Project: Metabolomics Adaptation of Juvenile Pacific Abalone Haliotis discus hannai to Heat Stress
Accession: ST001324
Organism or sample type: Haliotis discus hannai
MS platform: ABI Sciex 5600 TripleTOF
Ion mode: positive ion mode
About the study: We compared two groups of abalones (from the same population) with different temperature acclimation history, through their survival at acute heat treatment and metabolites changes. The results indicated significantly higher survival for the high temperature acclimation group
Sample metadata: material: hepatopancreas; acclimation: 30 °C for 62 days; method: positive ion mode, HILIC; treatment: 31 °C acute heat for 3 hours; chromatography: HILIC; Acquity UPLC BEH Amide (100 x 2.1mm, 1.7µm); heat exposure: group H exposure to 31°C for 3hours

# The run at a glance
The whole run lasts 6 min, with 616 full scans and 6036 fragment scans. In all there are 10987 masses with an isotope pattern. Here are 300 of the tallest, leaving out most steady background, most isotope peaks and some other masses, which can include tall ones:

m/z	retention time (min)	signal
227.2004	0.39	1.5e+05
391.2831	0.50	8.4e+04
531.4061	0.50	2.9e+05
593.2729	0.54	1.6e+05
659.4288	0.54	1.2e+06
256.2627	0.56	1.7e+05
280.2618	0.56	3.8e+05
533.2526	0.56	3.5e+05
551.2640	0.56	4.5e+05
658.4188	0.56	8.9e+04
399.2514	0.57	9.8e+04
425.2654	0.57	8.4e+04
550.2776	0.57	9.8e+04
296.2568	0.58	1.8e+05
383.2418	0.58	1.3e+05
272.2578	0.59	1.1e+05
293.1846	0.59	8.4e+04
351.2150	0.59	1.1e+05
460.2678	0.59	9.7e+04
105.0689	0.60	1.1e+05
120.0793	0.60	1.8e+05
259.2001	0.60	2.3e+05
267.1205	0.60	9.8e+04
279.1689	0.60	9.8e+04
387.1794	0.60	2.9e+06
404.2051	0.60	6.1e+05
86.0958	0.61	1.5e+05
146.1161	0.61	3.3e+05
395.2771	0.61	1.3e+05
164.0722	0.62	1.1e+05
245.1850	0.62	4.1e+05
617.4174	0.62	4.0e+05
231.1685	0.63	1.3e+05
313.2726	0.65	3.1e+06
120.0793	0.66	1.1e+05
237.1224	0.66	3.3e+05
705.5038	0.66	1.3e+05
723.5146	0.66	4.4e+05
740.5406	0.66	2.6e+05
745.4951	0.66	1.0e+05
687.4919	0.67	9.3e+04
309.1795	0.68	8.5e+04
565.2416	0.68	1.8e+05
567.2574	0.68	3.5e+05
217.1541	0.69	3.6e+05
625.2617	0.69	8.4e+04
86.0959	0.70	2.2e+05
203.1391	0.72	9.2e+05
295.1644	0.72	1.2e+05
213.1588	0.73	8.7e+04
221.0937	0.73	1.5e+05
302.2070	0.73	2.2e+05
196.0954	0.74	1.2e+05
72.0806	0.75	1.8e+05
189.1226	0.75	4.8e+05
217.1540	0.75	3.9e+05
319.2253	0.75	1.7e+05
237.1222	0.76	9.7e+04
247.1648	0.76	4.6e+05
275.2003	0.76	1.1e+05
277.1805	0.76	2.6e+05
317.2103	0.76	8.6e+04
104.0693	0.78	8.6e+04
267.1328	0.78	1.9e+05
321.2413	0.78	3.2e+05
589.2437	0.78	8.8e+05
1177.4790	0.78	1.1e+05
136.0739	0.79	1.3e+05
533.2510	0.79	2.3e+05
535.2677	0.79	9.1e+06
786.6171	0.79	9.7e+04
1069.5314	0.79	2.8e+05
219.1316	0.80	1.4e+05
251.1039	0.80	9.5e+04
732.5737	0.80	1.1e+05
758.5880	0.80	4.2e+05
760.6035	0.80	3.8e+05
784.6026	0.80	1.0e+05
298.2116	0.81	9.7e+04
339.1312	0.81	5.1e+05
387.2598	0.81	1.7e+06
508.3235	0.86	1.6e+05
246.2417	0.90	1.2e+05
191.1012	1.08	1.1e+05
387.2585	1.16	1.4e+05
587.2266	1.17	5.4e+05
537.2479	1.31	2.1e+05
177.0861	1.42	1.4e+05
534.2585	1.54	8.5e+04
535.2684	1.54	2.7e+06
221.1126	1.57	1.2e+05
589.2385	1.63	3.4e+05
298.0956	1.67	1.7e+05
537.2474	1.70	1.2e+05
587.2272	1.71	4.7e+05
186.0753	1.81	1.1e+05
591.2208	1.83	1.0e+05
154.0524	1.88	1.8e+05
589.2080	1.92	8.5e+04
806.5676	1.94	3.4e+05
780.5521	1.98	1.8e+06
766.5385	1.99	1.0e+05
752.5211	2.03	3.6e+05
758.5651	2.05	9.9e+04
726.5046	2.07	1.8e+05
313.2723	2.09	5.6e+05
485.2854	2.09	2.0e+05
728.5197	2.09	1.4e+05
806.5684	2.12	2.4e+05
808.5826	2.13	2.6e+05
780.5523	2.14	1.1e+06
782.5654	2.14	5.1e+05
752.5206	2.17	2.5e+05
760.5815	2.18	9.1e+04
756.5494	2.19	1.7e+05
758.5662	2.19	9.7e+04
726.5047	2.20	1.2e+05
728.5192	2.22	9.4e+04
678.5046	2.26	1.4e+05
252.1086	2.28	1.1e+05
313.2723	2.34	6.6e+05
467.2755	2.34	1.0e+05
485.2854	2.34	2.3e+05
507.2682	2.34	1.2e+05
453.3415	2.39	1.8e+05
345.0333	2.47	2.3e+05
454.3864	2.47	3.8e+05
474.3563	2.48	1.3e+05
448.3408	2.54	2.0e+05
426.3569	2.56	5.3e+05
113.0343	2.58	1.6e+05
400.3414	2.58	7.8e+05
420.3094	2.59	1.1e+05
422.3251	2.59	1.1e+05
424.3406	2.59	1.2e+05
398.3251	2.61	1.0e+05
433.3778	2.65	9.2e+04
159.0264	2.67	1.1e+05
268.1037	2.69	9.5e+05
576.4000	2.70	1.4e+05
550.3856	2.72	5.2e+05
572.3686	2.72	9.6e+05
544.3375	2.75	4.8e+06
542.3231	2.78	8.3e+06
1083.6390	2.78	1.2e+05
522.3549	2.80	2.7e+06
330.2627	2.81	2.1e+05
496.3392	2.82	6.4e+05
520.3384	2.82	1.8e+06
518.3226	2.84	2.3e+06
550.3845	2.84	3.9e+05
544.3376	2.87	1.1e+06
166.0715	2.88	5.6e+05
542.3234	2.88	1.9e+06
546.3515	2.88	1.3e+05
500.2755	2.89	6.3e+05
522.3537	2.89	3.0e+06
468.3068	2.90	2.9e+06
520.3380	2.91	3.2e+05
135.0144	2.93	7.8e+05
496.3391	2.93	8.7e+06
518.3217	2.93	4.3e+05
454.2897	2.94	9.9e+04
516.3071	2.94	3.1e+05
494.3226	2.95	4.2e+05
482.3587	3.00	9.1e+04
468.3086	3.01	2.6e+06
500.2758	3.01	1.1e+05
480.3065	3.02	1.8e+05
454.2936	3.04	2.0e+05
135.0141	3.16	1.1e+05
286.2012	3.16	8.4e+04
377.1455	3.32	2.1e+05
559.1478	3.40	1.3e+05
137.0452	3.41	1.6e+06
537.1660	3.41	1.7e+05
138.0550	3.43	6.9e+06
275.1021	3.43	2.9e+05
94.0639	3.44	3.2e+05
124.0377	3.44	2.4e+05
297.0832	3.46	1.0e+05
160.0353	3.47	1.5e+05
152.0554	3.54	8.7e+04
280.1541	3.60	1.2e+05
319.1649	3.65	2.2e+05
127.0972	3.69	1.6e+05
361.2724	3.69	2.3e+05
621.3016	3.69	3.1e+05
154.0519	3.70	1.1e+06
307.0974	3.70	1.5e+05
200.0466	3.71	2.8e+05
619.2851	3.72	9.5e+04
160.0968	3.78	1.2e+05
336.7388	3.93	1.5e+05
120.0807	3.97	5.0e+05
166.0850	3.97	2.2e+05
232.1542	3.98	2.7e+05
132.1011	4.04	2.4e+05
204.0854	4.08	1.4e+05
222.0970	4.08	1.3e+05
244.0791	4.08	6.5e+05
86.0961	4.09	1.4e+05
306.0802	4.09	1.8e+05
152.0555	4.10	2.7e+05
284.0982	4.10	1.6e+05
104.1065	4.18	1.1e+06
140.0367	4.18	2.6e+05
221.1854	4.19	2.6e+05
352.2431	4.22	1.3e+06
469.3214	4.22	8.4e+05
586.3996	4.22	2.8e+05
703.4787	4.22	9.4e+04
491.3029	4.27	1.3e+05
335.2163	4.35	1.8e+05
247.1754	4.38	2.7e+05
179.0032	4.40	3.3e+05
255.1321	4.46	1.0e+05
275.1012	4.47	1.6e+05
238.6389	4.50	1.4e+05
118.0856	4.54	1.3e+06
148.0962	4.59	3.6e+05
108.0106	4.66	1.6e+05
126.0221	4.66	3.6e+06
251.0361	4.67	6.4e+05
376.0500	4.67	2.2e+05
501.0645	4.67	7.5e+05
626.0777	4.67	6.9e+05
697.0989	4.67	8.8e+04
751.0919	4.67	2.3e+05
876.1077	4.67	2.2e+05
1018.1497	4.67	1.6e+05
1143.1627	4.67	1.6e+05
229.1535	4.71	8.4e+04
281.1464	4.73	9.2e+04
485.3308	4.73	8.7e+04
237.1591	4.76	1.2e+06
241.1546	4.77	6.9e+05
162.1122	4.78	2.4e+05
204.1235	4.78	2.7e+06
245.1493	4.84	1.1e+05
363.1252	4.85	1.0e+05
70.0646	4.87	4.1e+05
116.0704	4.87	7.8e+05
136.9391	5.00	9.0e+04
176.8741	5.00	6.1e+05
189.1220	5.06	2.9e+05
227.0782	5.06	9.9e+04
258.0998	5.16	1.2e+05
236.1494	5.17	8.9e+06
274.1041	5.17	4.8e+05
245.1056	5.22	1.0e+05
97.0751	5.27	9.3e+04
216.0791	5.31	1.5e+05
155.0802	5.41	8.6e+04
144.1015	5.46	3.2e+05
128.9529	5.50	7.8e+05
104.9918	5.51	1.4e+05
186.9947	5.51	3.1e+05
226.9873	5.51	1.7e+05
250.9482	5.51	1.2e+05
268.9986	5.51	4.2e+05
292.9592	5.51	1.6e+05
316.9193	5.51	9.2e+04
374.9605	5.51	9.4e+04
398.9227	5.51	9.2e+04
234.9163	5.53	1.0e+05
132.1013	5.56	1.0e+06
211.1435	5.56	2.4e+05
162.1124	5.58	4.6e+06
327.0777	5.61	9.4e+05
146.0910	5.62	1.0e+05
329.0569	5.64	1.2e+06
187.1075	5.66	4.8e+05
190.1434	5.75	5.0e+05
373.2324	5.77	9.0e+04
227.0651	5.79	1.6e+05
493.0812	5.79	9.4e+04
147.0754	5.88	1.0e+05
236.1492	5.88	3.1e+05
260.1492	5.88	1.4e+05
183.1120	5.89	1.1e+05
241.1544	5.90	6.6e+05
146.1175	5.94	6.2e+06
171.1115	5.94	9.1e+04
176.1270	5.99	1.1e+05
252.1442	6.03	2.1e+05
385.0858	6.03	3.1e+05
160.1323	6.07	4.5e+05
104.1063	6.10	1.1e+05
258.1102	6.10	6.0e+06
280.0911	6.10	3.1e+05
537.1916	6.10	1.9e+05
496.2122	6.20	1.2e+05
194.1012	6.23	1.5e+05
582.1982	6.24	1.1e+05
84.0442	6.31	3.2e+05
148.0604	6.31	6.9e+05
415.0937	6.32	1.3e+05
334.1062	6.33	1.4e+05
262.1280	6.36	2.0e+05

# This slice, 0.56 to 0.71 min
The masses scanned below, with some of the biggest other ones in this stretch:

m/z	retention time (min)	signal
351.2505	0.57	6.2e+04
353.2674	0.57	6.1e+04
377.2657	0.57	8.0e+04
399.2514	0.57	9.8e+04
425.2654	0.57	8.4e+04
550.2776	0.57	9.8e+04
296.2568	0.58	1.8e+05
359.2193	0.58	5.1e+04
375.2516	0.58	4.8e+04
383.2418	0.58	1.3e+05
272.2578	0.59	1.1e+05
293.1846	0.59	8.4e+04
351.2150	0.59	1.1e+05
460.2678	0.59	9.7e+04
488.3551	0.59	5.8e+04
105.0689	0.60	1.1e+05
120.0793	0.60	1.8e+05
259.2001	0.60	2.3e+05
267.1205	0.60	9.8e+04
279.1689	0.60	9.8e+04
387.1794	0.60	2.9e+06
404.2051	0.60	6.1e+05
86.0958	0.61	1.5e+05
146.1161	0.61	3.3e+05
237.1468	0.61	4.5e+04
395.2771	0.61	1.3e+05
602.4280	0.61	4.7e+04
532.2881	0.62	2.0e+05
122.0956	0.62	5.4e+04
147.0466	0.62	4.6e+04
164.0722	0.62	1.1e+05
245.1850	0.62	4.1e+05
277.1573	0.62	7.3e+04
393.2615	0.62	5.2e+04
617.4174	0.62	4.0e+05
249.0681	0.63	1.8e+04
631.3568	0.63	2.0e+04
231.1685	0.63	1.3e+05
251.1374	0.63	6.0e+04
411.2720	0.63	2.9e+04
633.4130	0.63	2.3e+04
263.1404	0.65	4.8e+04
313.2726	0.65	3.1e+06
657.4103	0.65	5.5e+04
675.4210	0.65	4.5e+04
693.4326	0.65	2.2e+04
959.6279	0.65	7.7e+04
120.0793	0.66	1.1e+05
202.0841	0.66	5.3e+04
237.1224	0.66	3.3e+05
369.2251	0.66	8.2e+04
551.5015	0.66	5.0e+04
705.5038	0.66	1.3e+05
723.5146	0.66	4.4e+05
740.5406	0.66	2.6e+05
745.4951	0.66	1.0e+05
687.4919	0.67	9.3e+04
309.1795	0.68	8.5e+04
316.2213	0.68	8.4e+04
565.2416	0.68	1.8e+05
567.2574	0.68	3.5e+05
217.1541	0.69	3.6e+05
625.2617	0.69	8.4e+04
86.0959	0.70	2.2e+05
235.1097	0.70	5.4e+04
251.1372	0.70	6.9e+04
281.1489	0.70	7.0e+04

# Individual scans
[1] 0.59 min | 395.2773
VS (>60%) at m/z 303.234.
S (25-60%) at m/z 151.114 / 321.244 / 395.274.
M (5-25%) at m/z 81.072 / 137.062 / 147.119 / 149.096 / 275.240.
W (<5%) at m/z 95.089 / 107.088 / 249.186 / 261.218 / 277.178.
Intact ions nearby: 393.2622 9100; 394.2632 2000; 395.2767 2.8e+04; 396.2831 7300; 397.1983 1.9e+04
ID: Ranked ion formulas (unconfirmed): C23H39O5+, score 0.79. Assuming C23H39O5+: assigned product ions: 321.244 C20H33O3+, 303.234 C20H31O2+, 275.240 C19H31O+, 151.114 C10H15O+, 149.096 C10H13O+, 147.119 C11H15+, 137.062 C8H9O2+, 81.072 C6H9+.

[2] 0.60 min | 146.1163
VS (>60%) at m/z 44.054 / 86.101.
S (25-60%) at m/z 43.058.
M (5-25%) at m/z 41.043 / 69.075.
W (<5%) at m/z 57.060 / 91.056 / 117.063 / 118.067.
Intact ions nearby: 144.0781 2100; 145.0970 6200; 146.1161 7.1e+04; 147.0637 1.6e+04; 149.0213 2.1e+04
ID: The ion is C7H16NO2+. May be an in-source fragment. Some main peaks are unassigned, so the spectrum may be mixed.

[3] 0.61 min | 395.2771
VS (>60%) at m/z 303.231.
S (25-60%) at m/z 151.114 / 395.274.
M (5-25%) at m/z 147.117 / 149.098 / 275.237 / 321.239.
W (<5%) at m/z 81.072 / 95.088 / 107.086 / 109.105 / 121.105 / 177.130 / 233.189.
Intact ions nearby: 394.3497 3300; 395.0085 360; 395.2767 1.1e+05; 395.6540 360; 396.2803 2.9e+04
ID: Likely formula C23H38O5 ([M+H]+, ion C23H39O5+).
Peaks: 81.072 = C6H9+; 147.117 = C11H15+; 149.098 = C10H13O+; 151.114 = C10H15O+; 275.237 = C19H31O+; 303.231 = C20H31O2+ (loss of C3H8O3)

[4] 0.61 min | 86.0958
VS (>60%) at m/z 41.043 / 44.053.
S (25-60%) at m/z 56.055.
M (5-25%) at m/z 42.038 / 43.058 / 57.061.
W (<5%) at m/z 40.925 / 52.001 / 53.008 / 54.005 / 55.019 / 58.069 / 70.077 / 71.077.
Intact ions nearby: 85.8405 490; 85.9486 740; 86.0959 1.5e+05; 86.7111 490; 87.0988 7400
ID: The ion is C5H12N+. May be an in-source fragment. Some main peaks are unassigned, so the spectrum may be mixed.

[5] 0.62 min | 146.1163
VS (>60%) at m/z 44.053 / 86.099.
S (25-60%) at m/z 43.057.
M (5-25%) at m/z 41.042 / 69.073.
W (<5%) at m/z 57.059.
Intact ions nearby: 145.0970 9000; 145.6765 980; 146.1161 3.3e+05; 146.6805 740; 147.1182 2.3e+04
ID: The ion is C7H16NO2+. May be an in-source fragment. Some main peaks are unassigned, so the spectrum may be mixed.

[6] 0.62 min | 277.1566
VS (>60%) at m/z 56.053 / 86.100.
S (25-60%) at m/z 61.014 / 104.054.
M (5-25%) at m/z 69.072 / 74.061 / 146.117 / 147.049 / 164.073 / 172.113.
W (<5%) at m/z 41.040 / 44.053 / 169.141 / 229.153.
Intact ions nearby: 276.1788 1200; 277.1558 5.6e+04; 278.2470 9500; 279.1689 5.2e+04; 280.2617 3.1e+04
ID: The ion is C12H25N2O3S+. This scan alone may not settle the call. Some main peaks are unassigned, so the spectrum may be mixed.

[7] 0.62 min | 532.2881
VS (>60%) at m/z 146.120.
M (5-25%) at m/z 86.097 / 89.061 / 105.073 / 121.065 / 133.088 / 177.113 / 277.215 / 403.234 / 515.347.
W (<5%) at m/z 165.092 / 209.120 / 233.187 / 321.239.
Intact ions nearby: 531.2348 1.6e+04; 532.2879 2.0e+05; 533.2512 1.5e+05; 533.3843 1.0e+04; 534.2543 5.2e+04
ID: Small ions: 146.120 C7H16NO2+, 89.061 C4H9O2+, 86.097 C5H12N+.

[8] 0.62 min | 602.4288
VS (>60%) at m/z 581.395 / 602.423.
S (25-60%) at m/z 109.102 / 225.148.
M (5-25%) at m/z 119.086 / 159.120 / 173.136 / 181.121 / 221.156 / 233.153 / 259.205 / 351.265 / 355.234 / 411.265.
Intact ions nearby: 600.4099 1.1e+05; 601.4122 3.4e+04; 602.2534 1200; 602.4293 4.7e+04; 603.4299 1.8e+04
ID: Small ions: 109.102 C8H13+.

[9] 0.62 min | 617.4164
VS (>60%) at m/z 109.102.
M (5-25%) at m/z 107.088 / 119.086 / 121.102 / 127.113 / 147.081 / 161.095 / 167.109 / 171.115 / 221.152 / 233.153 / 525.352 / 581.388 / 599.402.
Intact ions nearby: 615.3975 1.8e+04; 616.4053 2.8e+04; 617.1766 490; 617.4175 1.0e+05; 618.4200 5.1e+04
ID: Likely formula C40H56O5 ([M+H]+, ion C40H57O5+). Likely class: Prenol lipids.
Possible structures for C40H56O5 [M+H]+ (probability): Fucoxanthinol, CC(C=C=C1C(C)(C)CC(O)CC1(C)O)=CC=CC(C)=CC=CC=C(C)C=CC=C(C)C(=O)CC12OC1(C)CC(O)CC2(C)C: 0.44; Allenicmytiloxanthin, CC(C=C=C1C(C)(C)CC(O)CC1(C)O)=CC=CC(C)=CC=CC=C(C)C=CC=C(C)C(O)=CC(=O)C1(C)CC(O)CC1(C)C: 0.05; CC(C=CC=C(C)C=CC12OC1(C)CC(O)CC2(C)C)=CC=CC=C(C)C=CC=C(C=C=C1C(C)(C)CC(O)CC1(C)O)CO: 0.05; other: 0.46
Peaks: 107.088 = C8H11+; 109.102 = C8H13+; 119.086 = C9H11+; 121.102 = C9H13+; 127.113 = C8H15O+; 147.081 = C10H11O+; 167.109 = C10H15O2+

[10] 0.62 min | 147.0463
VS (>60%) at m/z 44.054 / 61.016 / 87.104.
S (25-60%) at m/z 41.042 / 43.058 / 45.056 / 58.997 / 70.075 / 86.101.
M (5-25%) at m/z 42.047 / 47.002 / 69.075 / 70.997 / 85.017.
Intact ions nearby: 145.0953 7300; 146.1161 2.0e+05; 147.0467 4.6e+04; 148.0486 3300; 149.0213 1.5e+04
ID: Ion formula probably C6H11O2S+. This ion alone may not settle the call. Some main peaks are unassigned, so the spectrum may be mixed.

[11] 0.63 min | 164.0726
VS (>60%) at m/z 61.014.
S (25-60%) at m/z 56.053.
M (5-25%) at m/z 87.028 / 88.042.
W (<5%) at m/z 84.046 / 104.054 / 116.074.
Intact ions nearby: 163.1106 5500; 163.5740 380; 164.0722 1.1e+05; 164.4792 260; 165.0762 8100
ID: The ion is C6H14NO2S+. Some main peaks are unassigned, so the spectrum may be mixed.

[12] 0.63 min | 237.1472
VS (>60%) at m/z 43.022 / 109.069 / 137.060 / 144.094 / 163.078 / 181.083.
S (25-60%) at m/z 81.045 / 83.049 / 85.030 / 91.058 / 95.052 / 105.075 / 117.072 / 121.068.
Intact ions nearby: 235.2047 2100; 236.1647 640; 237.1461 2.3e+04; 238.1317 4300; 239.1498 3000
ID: Ion formula probably C14H21O3+. Some main peaks are unassigned, so the spectrum may be mixed.

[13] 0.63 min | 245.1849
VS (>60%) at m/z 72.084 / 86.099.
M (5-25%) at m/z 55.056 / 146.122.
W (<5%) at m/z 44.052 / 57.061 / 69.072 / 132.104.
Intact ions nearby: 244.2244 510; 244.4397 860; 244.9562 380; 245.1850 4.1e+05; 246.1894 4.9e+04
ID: Ion formula probably C12H25N2O3+. The call may need more than this one scan. Some main peaks are unassigned, so the spectrum may be mixed.

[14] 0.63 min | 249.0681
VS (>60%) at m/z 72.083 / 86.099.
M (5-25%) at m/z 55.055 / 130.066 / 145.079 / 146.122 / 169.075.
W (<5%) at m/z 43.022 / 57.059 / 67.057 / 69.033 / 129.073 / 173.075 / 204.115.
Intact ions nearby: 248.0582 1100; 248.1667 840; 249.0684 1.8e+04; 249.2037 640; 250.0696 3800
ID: Ranked ion formulas (unconfirmed): C12H13N2O2S+, score 0.60. The first would be C12H12N2O2S as [M+H]+. Assuming C12H13N2O2S+: assigned product ions: 130.066 C9H8N+, 55.055 C4H7+.

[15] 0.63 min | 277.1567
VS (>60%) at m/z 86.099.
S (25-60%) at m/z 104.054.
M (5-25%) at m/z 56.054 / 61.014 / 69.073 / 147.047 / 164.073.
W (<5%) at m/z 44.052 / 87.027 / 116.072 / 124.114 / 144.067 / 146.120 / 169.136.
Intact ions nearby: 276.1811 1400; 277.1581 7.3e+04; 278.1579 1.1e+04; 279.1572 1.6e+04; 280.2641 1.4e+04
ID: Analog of Leu-met (CSCCC(NC(=O)C(N)CC(C)C)C(=O)O); mass difference +14.0157, +CH2. 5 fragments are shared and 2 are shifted. So [M+H]+ of C12H24N2O3S. The scaffold is a hypothesis.
Peaks: 86.099 = C5H12N+; 104.054 = C4H10NS+; 116.072 = C5H10NO2+; 144.067 = C6H10NO3+; 146.120 = C7H16NO2+; 147.047 = C6H11O2S+; 169.136 = C9H17N2O+

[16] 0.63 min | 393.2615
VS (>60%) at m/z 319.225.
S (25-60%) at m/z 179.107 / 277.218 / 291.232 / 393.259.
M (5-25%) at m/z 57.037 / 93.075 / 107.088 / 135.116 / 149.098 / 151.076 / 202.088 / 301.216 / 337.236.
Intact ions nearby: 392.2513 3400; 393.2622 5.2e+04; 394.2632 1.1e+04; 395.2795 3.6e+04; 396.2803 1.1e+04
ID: Small ions: 107.088 C8H11+.

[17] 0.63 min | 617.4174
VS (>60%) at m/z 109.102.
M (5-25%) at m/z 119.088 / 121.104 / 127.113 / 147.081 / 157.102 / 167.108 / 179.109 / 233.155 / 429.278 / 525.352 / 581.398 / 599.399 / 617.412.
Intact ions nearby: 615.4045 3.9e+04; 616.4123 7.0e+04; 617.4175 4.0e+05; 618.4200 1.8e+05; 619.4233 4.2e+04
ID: Likely formula C40H56O5 ([M+H]+, ion C40H57O5+). Likely class: Prenol lipids.
Possible structures for C40H56O5 [M+H]+ (probability): Fucoxanthinol, CC(C=C=C1C(C)(C)CC(O)CC1(C)O)=CC=CC(C)=CC=CC=C(C)C=CC=C(C)C(=O)CC12OC1(C)CC(O)CC2(C)C: 0.44; Allenicmytiloxanthin, CC(C=C=C1C(C)(C)CC(O)CC1(C)O)=CC=CC(C)=CC=CC=C(C)C=CC=C(C)C(O)=CC(=O)C1(C)CC(O)CC1(C)C: 0.05; CC(C=CC=C(C)C=CC12OC1(C)CC(O)CC2(C)C)=CC=CC=C(C)C=CC=C(C=C=C1C(C)(C)CC(O)CC1(C)O)CO: 0.05; other: 0.46
Peaks: 109.102 = C8H13+; 119.088 = C9H11+; 121.104 = C9H13+; 127.113 = C8H15O+; 147.081 = C10H11O+; 157.102 = C12H13+; 167.108 = C10H15O2+; 179.109 = C11H15O2+; 233.155 = C15H21O2+; 581.398 = C40H53O3+ (loss of 2 H2O)

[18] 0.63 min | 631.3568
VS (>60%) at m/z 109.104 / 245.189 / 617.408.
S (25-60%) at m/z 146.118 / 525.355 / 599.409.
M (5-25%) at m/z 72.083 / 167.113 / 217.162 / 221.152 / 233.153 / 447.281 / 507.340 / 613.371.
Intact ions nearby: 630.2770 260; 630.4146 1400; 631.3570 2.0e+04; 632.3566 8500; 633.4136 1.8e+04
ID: Small ions: 72.083 C4H10N+.

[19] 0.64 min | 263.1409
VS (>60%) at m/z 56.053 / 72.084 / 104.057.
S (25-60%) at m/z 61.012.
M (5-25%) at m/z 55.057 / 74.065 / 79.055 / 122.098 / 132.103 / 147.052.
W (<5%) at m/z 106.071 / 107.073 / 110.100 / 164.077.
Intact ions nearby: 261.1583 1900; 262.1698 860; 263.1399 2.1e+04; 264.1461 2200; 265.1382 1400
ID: Likely formula C11H22N2O3S ([M+H]+, ion C11H23N2O3S+). Some main peaks are unassigned, so the spectrum may be mixed.

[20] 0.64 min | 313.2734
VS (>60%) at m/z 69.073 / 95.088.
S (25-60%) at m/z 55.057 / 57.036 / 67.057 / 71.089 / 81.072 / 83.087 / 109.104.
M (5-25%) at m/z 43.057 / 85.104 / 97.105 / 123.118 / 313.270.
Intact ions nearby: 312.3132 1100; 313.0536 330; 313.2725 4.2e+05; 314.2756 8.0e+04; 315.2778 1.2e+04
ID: Ion formula probably C19H37O3+. The call may need more than this one scan. Some main peaks are unassigned, so the spectrum may be mixed.

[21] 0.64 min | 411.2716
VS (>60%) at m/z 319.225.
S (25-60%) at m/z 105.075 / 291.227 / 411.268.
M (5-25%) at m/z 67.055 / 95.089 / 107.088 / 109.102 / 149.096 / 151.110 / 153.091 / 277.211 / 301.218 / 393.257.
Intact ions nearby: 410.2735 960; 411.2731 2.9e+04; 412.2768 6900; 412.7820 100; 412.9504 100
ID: Small ions: 109.102 C8H13+, 107.088 C8H11+, 67.055 C5H7+.

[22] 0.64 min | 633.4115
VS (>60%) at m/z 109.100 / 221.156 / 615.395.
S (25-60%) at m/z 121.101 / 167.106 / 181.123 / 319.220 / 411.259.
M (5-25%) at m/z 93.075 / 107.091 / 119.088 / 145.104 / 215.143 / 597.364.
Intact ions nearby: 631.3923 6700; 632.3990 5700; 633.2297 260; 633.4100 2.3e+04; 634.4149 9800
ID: Unknown.

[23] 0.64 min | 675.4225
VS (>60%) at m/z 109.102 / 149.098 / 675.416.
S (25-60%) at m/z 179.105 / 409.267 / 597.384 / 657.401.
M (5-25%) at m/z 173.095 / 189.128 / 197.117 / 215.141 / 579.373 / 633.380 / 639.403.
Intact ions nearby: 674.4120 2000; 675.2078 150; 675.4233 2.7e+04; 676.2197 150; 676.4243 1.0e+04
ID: Precursor loses C3H6 to 633.380, C6H6 to 597.384. Small ions: 109.102 C8H13+.

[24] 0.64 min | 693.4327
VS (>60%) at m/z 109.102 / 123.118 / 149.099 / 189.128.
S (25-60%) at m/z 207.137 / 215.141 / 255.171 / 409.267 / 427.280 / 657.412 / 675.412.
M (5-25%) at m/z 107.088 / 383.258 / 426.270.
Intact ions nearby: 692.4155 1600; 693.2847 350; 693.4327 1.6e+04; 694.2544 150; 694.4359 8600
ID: Ion formula probably C42H61O8+. This ion alone may not settle the call.

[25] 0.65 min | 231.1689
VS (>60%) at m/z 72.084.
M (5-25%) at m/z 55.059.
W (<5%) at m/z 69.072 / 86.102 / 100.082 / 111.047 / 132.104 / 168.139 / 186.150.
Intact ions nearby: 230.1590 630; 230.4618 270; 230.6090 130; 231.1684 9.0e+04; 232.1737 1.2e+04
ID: Ion formula probably C11H23N2O3+. The call may need more than this one scan. Some main peaks are unassigned, so the spectrum may be mixed.

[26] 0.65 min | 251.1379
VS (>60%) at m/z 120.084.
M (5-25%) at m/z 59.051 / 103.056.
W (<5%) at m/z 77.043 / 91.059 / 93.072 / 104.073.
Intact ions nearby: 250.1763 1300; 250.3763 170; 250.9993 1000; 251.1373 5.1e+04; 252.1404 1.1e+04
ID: The ion is C13H19N2O3+. This scan alone may not settle the call. Some main peaks are unassigned, so the spectrum may be mixed.

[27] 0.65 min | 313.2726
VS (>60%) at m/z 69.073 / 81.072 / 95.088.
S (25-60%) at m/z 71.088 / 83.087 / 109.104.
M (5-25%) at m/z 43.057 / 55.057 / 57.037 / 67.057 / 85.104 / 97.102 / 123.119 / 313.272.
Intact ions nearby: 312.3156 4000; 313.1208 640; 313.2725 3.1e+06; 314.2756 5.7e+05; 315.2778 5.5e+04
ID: Ion formula probably C19H37O3+. The call may need more than this one scan. Some main peaks are unassigned, so the spectrum may be mixed.

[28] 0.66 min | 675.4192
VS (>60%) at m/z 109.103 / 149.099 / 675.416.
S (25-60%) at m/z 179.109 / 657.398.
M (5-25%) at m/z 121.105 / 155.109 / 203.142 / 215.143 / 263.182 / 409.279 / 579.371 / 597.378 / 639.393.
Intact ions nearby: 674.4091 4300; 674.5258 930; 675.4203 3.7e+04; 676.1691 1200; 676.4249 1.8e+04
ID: Appears at about the same time as scan 24, and together they fit one molecule, C42H60O8, as [M+H]+ there and [M+H-H2O]+ here. Without that clue: Precursor loses C6H6 to 597.378. Small ions: 109.103 C8H13+.

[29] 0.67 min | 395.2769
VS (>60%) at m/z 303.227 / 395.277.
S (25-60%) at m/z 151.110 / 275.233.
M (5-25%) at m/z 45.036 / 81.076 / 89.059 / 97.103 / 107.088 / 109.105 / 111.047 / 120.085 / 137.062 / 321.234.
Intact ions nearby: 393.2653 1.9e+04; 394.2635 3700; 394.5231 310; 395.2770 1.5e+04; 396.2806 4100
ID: Small ions: 107.088 C8H11+, 97.103 C7H13+.

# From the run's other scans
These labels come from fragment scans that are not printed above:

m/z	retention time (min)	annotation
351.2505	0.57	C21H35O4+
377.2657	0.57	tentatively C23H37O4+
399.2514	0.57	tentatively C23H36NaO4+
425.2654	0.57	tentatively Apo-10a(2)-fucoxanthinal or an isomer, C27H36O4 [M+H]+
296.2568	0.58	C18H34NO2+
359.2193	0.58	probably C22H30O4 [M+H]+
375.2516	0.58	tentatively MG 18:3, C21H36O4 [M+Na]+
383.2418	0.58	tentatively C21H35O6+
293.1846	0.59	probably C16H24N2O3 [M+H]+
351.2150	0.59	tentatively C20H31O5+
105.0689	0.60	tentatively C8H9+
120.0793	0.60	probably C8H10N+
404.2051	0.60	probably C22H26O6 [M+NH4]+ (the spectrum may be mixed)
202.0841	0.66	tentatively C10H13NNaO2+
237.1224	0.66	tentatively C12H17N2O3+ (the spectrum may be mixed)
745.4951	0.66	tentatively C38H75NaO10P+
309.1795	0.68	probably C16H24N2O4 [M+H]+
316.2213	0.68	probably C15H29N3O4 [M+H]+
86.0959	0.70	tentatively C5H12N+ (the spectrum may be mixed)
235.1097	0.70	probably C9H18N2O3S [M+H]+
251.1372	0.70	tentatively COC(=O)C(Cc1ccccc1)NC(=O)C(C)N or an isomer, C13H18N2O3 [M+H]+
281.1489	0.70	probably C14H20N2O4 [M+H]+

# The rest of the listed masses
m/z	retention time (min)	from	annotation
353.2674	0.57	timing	probably [M+H]+ of the molecule that gives 375.2516 (tentatively MG 18:3)
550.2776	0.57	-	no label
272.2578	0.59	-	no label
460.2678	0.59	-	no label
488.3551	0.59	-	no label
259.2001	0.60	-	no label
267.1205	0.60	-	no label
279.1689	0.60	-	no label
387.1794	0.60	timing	probably [M+H]+ of the molecule that gives 404.2051 (C22H26O6)
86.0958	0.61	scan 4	probably C5H12N+ (the spectrum may be mixed)
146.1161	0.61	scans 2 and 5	probably C7H16NO2+ (the spectrum may be mixed)
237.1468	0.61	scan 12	tentatively C14H21O3+ (the spectrum may be mixed)
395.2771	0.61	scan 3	probably C23H38O5 [M+H]+
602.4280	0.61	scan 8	no label
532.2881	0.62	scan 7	no label
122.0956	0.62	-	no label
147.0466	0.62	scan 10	tentatively C6H11O2S+ (the spectrum may be mixed)
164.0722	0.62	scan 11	probably C6H14NO2S+ (the spectrum may be mixed)
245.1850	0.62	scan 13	tentatively C12H25N2O3+ (the spectrum may be mixed)
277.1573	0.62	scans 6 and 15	probably C12H24N2O3S [M+H]+
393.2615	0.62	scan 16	no label
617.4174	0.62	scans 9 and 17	probably C40H56O5 [M+H]+
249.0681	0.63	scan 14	no label
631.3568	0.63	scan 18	no label
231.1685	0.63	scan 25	tentatively C11H23N2O3+ (the spectrum may be mixed)
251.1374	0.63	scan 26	probably C13H19N2O3+ (the spectrum may be mixed)
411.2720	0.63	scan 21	no label
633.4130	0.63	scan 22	no label
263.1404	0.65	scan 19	probably C11H22N2O3S [M+H]+ (the spectrum may be mixed)
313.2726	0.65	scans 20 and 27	tentatively C19H37O3+ (the spectrum may be mixed)
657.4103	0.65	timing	probably [M+H-2H2O]+ of the molecule that gives 693.4326 (tentatively C42H60O8)
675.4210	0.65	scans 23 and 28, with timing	probably [M+H-H2O]+ of the molecule that gives 693.4326 (tentatively C42H60O8)
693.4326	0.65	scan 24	tentatively C42H61O8+, which with 675.4210 and 657.4103 fits [M+H]+ of C42H60O8
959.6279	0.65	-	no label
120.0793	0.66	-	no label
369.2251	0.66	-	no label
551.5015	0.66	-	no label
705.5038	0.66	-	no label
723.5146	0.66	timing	probably [M+H]+ of the molecule that gives 745.4951 (tentatively C38H75O10P)
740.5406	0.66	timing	probably [M+NH4]+ of the molecule that gives 745.4951 (tentatively C38H75O10P)
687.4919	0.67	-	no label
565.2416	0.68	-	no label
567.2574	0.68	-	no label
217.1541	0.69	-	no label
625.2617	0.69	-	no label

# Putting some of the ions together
- At 0.58 min, 2 masses probably come from one molecule, tentatively MG 18:3 (C21H36O4): 375.2516 [M+Na]+ and 353.2674 [M+H]+.
- At 0.60 min, 2 masses probably come from one molecule, C22H26O6: 404.2051 [M+NH4]+ and 387.1794 [M+H]+.
- At 0.65 min, 3 masses probably come from one molecule, C42H60O8: 693.4326 [M+H]+, 675.4210 [M+H-H2O]+ and 657.4103 [M+H-2H2O]+.
- At 0.66 min, 3 masses probably come from one molecule, C38H75O10P: 745.4951 [M+Na]+, 723.5146 [M+H]+ and 740.5406 [M+NH4]+.